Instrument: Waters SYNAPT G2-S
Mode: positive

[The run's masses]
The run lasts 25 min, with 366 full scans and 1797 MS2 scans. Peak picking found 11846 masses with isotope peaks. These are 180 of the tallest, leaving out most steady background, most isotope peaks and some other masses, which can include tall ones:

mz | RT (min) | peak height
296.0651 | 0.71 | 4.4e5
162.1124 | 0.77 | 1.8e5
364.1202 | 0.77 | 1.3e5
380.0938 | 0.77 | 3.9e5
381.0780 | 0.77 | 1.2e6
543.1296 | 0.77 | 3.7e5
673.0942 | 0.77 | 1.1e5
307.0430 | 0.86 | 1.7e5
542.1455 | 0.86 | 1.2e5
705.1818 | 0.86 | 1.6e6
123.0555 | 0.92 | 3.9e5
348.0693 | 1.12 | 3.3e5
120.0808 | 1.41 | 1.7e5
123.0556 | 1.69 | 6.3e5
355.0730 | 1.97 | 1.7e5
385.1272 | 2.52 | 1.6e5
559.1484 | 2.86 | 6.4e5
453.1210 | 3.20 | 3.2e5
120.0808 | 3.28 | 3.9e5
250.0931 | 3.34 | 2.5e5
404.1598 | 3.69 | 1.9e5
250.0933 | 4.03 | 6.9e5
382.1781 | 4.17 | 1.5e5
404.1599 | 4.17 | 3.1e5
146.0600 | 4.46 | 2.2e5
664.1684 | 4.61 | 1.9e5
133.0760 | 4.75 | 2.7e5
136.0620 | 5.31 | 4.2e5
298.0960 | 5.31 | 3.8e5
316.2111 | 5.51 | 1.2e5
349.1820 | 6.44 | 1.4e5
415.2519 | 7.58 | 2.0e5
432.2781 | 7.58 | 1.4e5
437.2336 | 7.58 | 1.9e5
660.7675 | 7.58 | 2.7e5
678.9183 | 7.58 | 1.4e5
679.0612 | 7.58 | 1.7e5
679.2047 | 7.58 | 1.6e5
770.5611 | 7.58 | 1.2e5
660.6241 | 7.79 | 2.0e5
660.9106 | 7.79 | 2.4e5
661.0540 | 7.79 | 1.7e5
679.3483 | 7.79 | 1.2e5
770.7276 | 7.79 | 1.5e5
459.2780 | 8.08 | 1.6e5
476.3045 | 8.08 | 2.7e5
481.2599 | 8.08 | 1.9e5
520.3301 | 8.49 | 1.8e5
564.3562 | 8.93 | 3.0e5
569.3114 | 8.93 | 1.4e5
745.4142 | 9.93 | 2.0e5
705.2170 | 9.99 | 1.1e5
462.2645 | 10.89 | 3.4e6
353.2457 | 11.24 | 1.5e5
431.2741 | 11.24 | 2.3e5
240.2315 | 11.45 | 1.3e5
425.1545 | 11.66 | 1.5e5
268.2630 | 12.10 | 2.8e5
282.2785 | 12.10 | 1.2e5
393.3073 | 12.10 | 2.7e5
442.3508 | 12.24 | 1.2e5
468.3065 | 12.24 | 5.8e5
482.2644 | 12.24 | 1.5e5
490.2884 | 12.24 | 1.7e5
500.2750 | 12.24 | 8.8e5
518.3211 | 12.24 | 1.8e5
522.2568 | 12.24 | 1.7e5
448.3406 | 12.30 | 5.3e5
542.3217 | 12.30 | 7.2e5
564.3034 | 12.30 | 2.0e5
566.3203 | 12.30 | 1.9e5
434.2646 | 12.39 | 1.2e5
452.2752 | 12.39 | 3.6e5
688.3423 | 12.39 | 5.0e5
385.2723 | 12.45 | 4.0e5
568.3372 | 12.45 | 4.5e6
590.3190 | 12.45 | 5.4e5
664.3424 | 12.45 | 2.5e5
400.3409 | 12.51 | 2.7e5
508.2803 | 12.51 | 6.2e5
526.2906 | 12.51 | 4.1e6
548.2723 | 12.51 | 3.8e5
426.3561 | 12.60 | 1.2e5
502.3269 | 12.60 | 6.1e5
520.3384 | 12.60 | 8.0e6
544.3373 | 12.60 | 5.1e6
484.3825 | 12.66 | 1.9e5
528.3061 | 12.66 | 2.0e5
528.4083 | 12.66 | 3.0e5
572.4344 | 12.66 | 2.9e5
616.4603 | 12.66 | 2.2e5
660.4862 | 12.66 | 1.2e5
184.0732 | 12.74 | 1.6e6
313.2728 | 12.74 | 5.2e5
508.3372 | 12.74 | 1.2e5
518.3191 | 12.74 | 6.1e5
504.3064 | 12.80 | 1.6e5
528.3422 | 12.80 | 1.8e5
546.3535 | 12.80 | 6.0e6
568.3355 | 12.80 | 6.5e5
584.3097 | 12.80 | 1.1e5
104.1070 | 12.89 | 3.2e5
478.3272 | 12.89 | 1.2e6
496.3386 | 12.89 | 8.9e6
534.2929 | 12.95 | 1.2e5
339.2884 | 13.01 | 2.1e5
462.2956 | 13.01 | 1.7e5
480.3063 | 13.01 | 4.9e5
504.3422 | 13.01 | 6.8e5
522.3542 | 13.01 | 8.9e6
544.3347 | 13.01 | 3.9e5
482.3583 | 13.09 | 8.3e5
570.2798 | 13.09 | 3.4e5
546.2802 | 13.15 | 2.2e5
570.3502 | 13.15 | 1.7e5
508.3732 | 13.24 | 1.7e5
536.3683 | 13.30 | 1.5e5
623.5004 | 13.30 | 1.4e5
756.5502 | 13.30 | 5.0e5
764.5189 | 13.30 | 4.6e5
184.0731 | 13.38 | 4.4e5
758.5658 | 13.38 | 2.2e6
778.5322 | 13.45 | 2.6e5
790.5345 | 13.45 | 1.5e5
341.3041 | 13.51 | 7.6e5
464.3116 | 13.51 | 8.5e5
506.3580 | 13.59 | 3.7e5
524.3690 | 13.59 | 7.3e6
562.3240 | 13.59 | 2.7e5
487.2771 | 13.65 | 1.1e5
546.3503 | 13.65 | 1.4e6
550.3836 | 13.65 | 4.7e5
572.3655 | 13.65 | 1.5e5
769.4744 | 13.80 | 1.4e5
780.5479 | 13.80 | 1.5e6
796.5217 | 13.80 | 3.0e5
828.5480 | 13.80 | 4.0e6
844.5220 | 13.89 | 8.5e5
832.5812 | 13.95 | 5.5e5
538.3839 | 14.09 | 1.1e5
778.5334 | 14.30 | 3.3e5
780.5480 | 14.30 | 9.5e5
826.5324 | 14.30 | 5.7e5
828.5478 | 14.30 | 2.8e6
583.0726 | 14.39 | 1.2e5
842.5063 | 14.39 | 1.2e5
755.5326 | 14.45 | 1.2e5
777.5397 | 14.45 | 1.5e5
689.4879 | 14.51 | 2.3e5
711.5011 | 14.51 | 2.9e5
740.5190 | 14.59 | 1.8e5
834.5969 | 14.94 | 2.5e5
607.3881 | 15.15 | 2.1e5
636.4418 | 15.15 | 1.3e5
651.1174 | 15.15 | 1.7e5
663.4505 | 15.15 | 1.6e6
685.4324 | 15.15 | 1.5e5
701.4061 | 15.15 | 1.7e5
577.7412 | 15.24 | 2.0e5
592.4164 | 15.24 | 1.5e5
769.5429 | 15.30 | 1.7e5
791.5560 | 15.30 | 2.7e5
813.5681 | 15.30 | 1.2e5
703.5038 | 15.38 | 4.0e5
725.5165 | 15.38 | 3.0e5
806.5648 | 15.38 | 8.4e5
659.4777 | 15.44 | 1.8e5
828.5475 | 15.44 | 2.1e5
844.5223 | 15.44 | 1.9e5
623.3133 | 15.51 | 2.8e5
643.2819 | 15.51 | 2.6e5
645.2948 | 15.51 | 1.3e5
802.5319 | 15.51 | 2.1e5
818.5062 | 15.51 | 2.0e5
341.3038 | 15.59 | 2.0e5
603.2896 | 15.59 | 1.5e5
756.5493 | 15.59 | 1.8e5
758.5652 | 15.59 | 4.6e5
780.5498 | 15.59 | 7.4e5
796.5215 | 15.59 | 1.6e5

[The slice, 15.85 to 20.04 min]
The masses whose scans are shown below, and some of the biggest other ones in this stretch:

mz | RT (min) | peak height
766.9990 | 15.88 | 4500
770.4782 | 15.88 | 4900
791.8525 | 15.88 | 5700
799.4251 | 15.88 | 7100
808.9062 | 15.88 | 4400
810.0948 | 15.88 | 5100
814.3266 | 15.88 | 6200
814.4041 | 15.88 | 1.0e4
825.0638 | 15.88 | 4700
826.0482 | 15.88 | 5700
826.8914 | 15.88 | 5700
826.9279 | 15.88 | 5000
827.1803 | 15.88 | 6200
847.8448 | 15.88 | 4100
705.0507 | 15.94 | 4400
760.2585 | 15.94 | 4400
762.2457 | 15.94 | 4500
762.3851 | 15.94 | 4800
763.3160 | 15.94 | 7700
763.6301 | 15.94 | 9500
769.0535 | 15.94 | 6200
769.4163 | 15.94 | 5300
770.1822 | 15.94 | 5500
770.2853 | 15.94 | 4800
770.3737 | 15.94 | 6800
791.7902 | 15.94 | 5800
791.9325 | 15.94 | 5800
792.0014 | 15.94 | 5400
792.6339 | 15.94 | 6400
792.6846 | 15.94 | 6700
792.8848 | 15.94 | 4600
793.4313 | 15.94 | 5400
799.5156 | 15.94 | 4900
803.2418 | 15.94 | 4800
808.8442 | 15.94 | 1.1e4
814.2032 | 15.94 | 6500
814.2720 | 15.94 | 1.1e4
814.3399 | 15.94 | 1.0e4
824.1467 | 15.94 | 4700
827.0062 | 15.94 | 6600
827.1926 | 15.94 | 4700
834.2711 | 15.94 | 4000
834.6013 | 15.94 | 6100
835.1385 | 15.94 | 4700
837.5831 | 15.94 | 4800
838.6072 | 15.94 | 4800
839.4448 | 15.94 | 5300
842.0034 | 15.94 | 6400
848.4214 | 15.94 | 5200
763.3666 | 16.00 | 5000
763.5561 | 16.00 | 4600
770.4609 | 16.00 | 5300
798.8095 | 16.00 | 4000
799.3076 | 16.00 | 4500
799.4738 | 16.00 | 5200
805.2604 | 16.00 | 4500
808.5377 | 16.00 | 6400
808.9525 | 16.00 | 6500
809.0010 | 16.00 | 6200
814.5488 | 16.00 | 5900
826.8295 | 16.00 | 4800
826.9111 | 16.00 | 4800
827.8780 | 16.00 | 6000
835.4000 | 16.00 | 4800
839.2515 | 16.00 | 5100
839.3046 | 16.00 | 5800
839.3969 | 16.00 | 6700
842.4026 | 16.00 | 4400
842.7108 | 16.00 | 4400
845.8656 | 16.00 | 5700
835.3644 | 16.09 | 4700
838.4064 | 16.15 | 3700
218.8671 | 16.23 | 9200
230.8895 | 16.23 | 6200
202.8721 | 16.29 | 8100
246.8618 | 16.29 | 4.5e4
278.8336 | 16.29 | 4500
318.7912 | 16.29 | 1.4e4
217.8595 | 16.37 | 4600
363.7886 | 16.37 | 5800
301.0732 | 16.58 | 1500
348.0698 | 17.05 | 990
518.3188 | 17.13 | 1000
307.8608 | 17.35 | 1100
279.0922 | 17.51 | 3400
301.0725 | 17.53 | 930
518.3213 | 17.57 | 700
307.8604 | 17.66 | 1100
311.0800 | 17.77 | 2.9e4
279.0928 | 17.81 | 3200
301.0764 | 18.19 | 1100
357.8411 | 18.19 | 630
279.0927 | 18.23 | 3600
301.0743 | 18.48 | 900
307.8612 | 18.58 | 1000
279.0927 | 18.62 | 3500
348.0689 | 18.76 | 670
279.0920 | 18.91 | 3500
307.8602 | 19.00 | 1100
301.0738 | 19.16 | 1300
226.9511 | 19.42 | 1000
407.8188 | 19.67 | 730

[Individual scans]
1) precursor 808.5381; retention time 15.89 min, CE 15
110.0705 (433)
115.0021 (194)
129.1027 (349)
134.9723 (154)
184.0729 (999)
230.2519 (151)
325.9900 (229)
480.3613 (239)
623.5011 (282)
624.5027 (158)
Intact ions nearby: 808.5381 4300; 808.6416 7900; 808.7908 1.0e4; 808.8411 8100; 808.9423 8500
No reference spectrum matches. No formula scored well. Low-mass fragments fit 129.1027 C6H13N2O+, 115.0021 C4H3O4+, 110.0705 C5H8N3+. Possible markers: 110.0705 (histidine immonium). The spectrum may be mixed.

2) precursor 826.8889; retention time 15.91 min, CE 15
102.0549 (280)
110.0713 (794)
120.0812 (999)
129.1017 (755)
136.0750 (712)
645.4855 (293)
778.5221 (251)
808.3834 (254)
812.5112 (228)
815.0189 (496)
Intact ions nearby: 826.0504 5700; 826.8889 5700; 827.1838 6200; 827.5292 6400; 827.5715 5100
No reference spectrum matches. No formula scored well. Low-mass fragments fit 120.0812 C8H10N+, 102.0549 C4H8NO2+. Possible markers: 120.0812 (phenylalanine immonium). The spectrum may be mixed.

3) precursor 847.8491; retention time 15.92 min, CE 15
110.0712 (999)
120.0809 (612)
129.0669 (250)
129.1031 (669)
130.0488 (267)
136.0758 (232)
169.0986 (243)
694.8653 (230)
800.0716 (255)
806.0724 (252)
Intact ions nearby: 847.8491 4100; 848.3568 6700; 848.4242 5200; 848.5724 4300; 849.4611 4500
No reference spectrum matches. No formula scored well. Low-mass fragments fit 129.1031 C6H13N2O+, 120.0809 C8H10N+, 110.0712 C5H8N3+. Possible markers: 120.0809 (phenylalanine immonium), 110.0712 (histidine immonium). The spectrum may be mixed.

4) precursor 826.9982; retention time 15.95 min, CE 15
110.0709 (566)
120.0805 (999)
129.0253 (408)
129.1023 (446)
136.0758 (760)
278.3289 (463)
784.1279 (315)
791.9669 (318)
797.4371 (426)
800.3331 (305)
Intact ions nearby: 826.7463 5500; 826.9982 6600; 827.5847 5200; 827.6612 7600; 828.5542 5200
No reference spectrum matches. No formula scored well. Neutral losses: H2O + NH3 to 791.9669. Low-mass fragments fit 120.0805 C8H10N+, 110.0709 C5H8N3+. Possible markers: 120.0805 (phenylalanine immonium), 110.0709 (histidine immonium). The spectrum may be mixed.

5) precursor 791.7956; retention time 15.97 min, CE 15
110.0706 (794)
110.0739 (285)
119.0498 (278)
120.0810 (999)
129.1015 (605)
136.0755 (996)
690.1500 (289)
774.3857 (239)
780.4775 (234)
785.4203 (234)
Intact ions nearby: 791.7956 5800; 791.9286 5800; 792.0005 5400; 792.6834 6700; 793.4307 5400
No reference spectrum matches. No formula scored well. Low-mass fragments fit 120.0810 C8H10N+, 110.0706 C5H8N3+. Possible markers: 120.0810 (phenylalanine immonium), 110.0706 (histidine immonium). The spectrum may be mixed.

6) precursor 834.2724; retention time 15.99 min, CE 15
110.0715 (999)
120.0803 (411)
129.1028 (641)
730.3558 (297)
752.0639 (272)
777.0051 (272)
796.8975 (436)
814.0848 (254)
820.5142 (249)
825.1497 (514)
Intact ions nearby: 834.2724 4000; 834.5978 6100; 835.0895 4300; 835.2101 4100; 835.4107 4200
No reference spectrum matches. No formula scored well. Low-mass fragments fit 129.1028 C6H13N2O+, 120.0803 C8H10N+. Possible markers: 120.0803 (phenylalanine immonium). The spectrum may be mixed.

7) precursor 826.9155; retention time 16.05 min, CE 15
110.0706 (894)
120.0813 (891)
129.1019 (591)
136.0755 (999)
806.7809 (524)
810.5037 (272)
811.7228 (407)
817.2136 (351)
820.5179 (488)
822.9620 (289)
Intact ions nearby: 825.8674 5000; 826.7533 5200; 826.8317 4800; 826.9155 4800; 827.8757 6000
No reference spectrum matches. No formula scored well. Low-mass fragments fit 120.0813 C8H10N+, 110.0706 C5H8N3+. Possible markers: 120.0813 (phenylalanine immonium), 110.0706 (histidine immonium). The spectrum may be mixed.

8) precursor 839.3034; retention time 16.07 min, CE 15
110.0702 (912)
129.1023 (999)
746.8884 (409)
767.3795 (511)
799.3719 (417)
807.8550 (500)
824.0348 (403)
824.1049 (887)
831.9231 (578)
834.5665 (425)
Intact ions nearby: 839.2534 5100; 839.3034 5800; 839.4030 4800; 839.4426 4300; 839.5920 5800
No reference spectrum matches. No formula scored well. The spectrum may be mixed.

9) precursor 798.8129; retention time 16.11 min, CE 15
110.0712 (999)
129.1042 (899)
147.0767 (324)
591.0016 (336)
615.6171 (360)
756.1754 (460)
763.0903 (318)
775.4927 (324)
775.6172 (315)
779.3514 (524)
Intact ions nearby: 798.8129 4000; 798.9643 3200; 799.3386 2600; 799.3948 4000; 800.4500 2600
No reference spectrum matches. No formula scored well. Low-mass fragments fit 110.0712 C5H8N3+. Possible markers: 110.0712 (histidine immonium). The spectrum may be mixed.

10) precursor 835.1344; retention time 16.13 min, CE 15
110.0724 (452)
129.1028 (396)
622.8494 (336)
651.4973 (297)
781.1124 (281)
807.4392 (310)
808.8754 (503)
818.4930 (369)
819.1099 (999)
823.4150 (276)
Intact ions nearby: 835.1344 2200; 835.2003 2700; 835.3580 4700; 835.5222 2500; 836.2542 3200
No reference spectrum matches. No formula scored well. Low-mass fragments fit 129.1028 C6H13N2O+. The spectrum may be mixed.

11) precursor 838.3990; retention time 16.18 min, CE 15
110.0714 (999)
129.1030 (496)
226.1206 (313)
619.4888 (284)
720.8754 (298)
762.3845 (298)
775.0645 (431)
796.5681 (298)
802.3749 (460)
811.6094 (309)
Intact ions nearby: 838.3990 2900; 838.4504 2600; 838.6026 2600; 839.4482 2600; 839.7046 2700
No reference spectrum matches. No formula scored well. Low-mass fragments fit 129.1030 C6H13N2O+. The spectrum may be mixed.

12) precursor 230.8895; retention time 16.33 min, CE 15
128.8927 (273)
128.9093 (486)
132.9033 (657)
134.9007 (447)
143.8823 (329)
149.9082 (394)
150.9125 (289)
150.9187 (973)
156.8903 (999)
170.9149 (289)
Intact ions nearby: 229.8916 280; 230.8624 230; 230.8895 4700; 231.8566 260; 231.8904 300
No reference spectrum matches. No formula scored well. Neutral losses: C2H2O3 to 156.8903.

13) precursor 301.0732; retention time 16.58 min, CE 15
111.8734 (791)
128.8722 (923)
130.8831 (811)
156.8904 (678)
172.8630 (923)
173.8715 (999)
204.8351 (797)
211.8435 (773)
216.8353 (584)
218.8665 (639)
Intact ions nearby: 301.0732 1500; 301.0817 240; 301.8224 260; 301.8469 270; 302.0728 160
Best ion formula, uncertain: C18H15NaOP+. This ion alone may not settle the call. Some main peaks are unassigned, so the spectrum may be mixed.

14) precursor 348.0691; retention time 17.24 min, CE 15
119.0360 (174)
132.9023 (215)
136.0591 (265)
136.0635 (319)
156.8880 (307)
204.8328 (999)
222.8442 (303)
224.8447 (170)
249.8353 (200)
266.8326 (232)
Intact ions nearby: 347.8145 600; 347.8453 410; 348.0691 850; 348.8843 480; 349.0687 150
Best ion formula, uncertain: C10H15N5O7P+. This spectrum alone may not be enough to confirm it. Some main peaks are unassigned, so the spectrum may be mixed. The spectrum may be mixed.

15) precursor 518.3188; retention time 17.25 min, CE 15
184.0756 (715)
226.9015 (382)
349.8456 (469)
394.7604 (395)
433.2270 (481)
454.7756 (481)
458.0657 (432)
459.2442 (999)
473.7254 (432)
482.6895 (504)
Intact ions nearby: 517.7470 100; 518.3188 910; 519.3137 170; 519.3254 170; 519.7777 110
Best ion formula, uncertain: C24H50NNaO7P+. Some main peaks are unassigned, so the spectrum may be mixed. The spectrum may be mixed.

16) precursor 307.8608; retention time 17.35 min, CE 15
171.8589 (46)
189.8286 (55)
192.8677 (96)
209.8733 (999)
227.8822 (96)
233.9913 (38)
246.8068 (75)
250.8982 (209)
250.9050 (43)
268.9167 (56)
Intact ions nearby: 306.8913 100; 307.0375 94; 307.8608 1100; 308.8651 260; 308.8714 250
Reads as inorganic or metal-containing ion. A better scan would help confirm this.

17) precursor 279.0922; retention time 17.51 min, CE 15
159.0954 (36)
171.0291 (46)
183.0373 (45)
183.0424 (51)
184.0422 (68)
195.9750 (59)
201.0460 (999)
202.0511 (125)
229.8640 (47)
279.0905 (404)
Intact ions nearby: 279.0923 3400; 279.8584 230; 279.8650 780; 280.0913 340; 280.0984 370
Tentatively Triphenylphosphine oxide, O=P(c1ccccc1)(c1ccccc1)c1ccccc1 (C18H15OP, [M+H]+). Likely class: Benzene and substituted derivatives.
Ranked candidates for C18H15OP [M+H]+:
58% Triphenylphosphine oxide, O=P(c1ccccc1)(c1ccccc1)c1ccccc1
42% something else
Assigned peaks:
m/z 201.0460 C12H10OP+ loss of C6H6
m/z 279.0905 C18H16OP+ precursor

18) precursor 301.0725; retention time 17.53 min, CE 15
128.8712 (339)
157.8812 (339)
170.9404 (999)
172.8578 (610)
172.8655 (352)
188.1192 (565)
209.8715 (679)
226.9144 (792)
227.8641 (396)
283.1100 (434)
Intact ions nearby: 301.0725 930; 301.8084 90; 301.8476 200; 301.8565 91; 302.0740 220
Best ion formula, uncertain: C18H15NaOP+. This ion alone may not settle the call. Some main peaks are unassigned, so the spectrum may be mixed.

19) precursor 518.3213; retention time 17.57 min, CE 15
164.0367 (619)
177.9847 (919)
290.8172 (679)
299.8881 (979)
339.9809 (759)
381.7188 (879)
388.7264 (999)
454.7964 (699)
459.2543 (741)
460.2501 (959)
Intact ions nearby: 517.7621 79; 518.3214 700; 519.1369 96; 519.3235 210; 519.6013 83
Best ion formula, uncertain: C24H50NNaO7P+. A better scan would help confirm this. Some main peaks are unassigned, so the spectrum may be mixed. The spectrum may be mixed.

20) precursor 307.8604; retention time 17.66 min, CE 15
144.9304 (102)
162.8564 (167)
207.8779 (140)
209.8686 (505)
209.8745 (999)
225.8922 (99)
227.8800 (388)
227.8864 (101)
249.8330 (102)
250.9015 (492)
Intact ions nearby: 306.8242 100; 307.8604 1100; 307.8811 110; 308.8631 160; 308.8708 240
Reads as inorganic or metal-containing ion. A better scan would help confirm this.

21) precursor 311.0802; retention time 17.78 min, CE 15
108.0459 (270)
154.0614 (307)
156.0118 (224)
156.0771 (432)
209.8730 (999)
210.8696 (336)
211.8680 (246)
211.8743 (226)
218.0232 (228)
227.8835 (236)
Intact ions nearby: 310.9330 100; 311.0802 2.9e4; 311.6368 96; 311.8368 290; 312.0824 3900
Best ion formula, uncertain: C12H15N4O4S+. Some main peaks are unassigned, so the spectrum may be mixed.

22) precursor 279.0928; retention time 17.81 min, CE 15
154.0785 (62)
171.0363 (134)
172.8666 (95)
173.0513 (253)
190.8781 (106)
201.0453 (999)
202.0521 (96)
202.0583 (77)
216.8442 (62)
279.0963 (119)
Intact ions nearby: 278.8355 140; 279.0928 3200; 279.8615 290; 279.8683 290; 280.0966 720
The ion is C18H16OP+. A better scan would help confirm this.

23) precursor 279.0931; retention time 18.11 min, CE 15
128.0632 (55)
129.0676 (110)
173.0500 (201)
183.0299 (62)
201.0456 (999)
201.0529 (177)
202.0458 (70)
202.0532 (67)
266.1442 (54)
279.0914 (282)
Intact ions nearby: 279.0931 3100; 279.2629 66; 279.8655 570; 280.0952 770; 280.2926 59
Tentatively Triphenylphosphine oxide, O=P(c1ccccc1)(c1ccccc1)c1ccccc1 or a related isomer (C18H15OP, [M+H]+).
Ranked candidates for C18H15OP [M+H]+:
34% Triphenylphosphine oxide, O=P(c1ccccc1)(c1ccccc1)c1ccccc1
66% something else
Assigned peaks:
m/z 201.0456 C12H10OP+ loss of C6H6
m/z 279.0914 C18H16OP+ precursor

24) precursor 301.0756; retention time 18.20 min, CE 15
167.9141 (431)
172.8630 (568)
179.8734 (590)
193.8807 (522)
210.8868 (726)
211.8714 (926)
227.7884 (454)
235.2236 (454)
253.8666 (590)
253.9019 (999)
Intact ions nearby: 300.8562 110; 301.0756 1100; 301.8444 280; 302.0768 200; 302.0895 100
Best ion formula, uncertain: C18H15NaOP+. This ion alone may not settle the call. Some main peaks are unassigned, so the spectrum may be mixed.

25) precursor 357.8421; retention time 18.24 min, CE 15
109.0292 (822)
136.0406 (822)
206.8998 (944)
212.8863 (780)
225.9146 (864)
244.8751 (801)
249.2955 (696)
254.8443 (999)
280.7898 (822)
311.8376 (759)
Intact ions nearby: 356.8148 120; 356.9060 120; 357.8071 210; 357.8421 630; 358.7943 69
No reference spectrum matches. No formula scored well. Neutral losses: CH2O2 to 311.8376. Low-mass fragments fit 109.0292 C6H5O2+. The spectrum may be mixed.

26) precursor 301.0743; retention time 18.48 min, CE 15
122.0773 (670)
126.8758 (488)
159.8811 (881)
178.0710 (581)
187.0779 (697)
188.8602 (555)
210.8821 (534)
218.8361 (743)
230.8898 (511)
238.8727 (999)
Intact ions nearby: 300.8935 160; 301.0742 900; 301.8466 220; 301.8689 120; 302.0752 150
The ion is C18H15NaOP+. This ion alone may not settle the call. Some main peaks are unassigned, so the spectrum may be mixed.

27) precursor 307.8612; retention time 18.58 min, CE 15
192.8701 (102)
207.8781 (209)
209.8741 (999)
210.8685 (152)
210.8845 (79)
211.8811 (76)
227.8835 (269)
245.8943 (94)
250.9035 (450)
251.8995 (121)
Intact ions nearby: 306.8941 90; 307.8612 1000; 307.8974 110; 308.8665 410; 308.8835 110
Reads as inorganic or metal-containing ion. A better scan would help confirm this.

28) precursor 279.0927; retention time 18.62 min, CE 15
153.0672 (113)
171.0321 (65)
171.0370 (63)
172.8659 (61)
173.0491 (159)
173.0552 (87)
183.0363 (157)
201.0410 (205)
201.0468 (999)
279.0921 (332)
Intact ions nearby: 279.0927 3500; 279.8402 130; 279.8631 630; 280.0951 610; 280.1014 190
Tentatively Triphenylphosphine oxide, O=P(c1ccccc1)(c1ccccc1)c1ccccc1 (C18H15OP, [M+H]+). Likely class: Benzene and substituted derivatives. A better scan would help confirm this.
Ranked candidates for C18H15OP [M+H]+:
67% Triphenylphosphine oxide, O=P(c1ccccc1)(c1ccccc1)c1ccccc1
33% something else
Assigned peaks:
m/z 201.0468 C12H10OP+ loss of C6H6
m/z 279.0921 C18H16OP+ precursor

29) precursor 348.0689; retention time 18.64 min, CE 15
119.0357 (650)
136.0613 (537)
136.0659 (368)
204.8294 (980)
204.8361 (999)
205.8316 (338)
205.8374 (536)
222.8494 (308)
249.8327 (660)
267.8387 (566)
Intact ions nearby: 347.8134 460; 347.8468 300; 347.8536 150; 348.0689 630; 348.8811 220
Best ion formula, uncertain: C10H15N5O7P+. Some main peaks are unassigned, so the spectrum may be mixed. The spectrum may be mixed.

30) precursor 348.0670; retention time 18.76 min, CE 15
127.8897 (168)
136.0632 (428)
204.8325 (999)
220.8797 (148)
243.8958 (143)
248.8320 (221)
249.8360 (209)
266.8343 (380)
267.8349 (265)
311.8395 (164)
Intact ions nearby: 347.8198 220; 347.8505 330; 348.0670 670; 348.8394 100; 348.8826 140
Best ion formula, uncertain: C10H15N5O7P+. A better scan would help confirm this. Some main peaks are unassigned, so the spectrum may be mixed. The spectrum may be mixed.

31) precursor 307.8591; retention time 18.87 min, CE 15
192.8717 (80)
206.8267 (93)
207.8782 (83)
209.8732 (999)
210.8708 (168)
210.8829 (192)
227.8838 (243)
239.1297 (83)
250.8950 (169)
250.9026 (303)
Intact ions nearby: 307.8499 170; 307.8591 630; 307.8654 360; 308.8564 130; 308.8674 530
Reads as inorganic or metal-containing ion. The spectrum may be mixed.

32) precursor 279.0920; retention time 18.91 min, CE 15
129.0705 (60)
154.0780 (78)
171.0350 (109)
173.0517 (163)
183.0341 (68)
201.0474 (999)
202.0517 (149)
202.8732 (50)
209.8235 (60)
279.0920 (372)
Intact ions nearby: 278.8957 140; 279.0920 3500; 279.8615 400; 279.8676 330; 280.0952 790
Tentatively Triphenylphosphine oxide, O=P(c1ccccc1)(c1ccccc1)c1ccccc1 (C18H15OP, [M+H]+). Likely class: Benzene and substituted derivatives. A better scan would help confirm this.
Ranked candidates for C18H15OP [M+H]+:
70% Triphenylphosphine oxide, O=P(c1ccccc1)(c1ccccc1)c1ccccc1
30% something else
Assigned peaks:
m/z 201.0474 C12H10OP+ loss of C6H6
m/z 279.0920 C18H16OP+ precursor

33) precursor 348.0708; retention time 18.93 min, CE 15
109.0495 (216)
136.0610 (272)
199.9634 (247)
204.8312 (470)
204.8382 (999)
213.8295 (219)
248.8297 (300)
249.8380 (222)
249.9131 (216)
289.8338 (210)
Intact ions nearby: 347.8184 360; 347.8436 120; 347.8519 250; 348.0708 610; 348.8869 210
Best ion formula, uncertain: C10H15N5O7P+. A better scan would help confirm this. Some main peaks are unassigned, so the spectrum may be mixed. The spectrum may be mixed.

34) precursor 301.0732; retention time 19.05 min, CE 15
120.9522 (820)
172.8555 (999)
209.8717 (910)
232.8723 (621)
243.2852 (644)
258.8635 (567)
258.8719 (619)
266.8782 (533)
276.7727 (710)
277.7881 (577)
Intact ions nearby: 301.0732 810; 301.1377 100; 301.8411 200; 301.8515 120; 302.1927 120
Best ion formula, uncertain: C18H15NaOP+. This ion alone may not settle the call. Some main peaks are unassigned, so the spectrum may be mixed.

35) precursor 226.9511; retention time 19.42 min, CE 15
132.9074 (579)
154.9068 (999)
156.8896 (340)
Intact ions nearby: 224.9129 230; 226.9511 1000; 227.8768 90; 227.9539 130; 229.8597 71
Reads as salt cluster ion. A better scan would help confirm this.

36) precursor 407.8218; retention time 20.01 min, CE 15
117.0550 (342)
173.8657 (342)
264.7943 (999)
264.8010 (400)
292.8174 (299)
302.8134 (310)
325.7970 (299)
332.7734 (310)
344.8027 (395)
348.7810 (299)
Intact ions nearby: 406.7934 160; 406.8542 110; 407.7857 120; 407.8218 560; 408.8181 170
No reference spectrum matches. No formula scored well. Low-mass fragments fit 117.0550 C5H9O3+. The spectrum may be mixed.

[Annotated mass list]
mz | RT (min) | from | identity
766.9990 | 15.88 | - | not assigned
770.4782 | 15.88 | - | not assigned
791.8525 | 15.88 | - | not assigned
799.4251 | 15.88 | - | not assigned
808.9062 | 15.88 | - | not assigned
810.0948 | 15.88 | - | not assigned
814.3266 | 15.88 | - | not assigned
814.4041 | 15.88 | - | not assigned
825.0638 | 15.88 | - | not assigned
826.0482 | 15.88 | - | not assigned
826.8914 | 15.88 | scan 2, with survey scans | probably an isotope peak of 826.4001
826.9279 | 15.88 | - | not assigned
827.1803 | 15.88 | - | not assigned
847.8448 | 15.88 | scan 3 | not assigned
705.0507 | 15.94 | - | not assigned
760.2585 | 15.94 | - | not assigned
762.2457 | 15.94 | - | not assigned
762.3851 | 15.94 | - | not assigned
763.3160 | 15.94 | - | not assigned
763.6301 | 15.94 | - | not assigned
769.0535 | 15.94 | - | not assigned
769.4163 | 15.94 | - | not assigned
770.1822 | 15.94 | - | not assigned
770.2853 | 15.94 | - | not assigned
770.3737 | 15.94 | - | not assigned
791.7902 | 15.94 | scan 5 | not assigned
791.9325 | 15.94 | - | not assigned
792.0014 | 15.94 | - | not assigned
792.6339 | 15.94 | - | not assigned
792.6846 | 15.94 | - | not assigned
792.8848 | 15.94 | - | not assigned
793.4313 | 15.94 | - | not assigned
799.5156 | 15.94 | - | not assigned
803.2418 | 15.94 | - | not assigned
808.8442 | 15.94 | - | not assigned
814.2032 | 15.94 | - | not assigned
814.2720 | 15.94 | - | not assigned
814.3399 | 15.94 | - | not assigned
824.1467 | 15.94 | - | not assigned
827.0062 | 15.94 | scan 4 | not assigned
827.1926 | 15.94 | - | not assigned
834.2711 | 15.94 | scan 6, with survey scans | probably an isotope peak of 833.9515
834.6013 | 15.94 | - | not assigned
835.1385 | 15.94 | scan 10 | not assigned
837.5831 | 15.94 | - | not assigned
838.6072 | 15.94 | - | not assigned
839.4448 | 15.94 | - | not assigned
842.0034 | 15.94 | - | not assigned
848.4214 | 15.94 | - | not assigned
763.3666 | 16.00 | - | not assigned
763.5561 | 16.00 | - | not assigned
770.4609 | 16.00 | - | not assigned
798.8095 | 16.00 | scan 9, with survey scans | probably an isotope peak of 798.4709
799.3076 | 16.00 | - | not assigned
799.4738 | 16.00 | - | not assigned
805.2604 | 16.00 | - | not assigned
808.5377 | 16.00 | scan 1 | not assigned
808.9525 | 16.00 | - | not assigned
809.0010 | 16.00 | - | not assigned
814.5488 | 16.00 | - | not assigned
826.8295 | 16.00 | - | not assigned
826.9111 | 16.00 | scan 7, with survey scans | probably an isotope peak of 826.2349
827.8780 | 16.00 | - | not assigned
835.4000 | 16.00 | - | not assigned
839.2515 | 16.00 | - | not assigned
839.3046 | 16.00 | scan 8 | not assigned
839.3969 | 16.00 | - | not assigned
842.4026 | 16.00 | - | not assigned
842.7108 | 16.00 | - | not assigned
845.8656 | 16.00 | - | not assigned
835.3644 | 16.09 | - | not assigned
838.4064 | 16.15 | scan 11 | not assigned
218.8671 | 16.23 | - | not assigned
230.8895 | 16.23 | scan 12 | not assigned
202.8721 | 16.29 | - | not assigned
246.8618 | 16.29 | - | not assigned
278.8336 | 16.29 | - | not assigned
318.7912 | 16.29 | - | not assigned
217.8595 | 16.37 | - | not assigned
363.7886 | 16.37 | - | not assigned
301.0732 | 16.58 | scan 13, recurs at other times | tentatively C18H15NaOP+ (the spectrum may be mixed) (perhaps background, or a peak's tail)
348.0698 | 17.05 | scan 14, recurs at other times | tentatively C10H15N5O7P+ (the spectrum may be mixed) (perhaps background, or a peak's tail)
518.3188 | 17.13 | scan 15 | tentatively C24H50NNaO7P+ (the spectrum may be mixed)
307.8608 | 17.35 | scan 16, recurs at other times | probably an inorganic or metal-containing ion (perhaps background, or a peak's tail)
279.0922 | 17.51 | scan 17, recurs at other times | tentatively Triphenylphosphine oxide, C18H15OP [M+H]+, usually a lab contaminant (perhaps background, or a peak's tail)
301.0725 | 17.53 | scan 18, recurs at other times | tentatively C18H15NaOP+ (the spectrum may be mixed) (perhaps background, or a peak's tail)
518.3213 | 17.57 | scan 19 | tentatively C24H50NNaO7P+ (the spectrum may be mixed)
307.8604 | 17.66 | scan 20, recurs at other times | probably an inorganic or metal-containing ion (perhaps background, or a peak's tail)
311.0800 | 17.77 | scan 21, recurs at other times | tentatively C12H15N4O4S+ (the spectrum may be mixed) (perhaps background, or a peak's tail)
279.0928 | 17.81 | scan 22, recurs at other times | probably C18H16OP+ (perhaps background, or a peak's tail)
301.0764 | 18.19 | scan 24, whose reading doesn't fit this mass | not assigned
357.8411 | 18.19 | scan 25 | not assigned
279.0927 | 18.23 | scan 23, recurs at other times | tentatively Triphenylphosphine oxide or an isomer, C18H15OP [M+H]+, usually a lab contaminant (perhaps background, or a peak's tail)
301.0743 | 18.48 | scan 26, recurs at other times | probably C18H15NaOP+ (the spectrum may be mixed) (perhaps background, or a peak's tail)
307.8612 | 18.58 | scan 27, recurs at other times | probably an inorganic or metal-containing ion (perhaps background, or a peak's tail)
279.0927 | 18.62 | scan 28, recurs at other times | tentatively Triphenylphosphine oxide, C18H15OP [M+H]+, usually a lab contaminant (perhaps background, or a peak's tail)
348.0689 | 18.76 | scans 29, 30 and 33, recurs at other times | tentatively C10H15N5O7P+ (the spectrum may be mixed) (perhaps background, or a peak's tail)
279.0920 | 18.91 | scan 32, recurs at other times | tentatively Triphenylphosphine oxide, C18H15OP [M+H]+, usually a lab contaminant (perhaps background, or a peak's tail)
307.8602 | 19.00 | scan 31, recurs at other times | probably an inorganic or metal-containing ion (perhaps background, or a peak's tail)
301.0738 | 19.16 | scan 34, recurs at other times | tentatively C18H15NaOP+ (the spectrum may be mixed) (perhaps background, or a peak's tail)
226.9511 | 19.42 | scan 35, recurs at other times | probably a salt cluster ion (perhaps background, or a peak's tail)
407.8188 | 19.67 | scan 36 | not assigned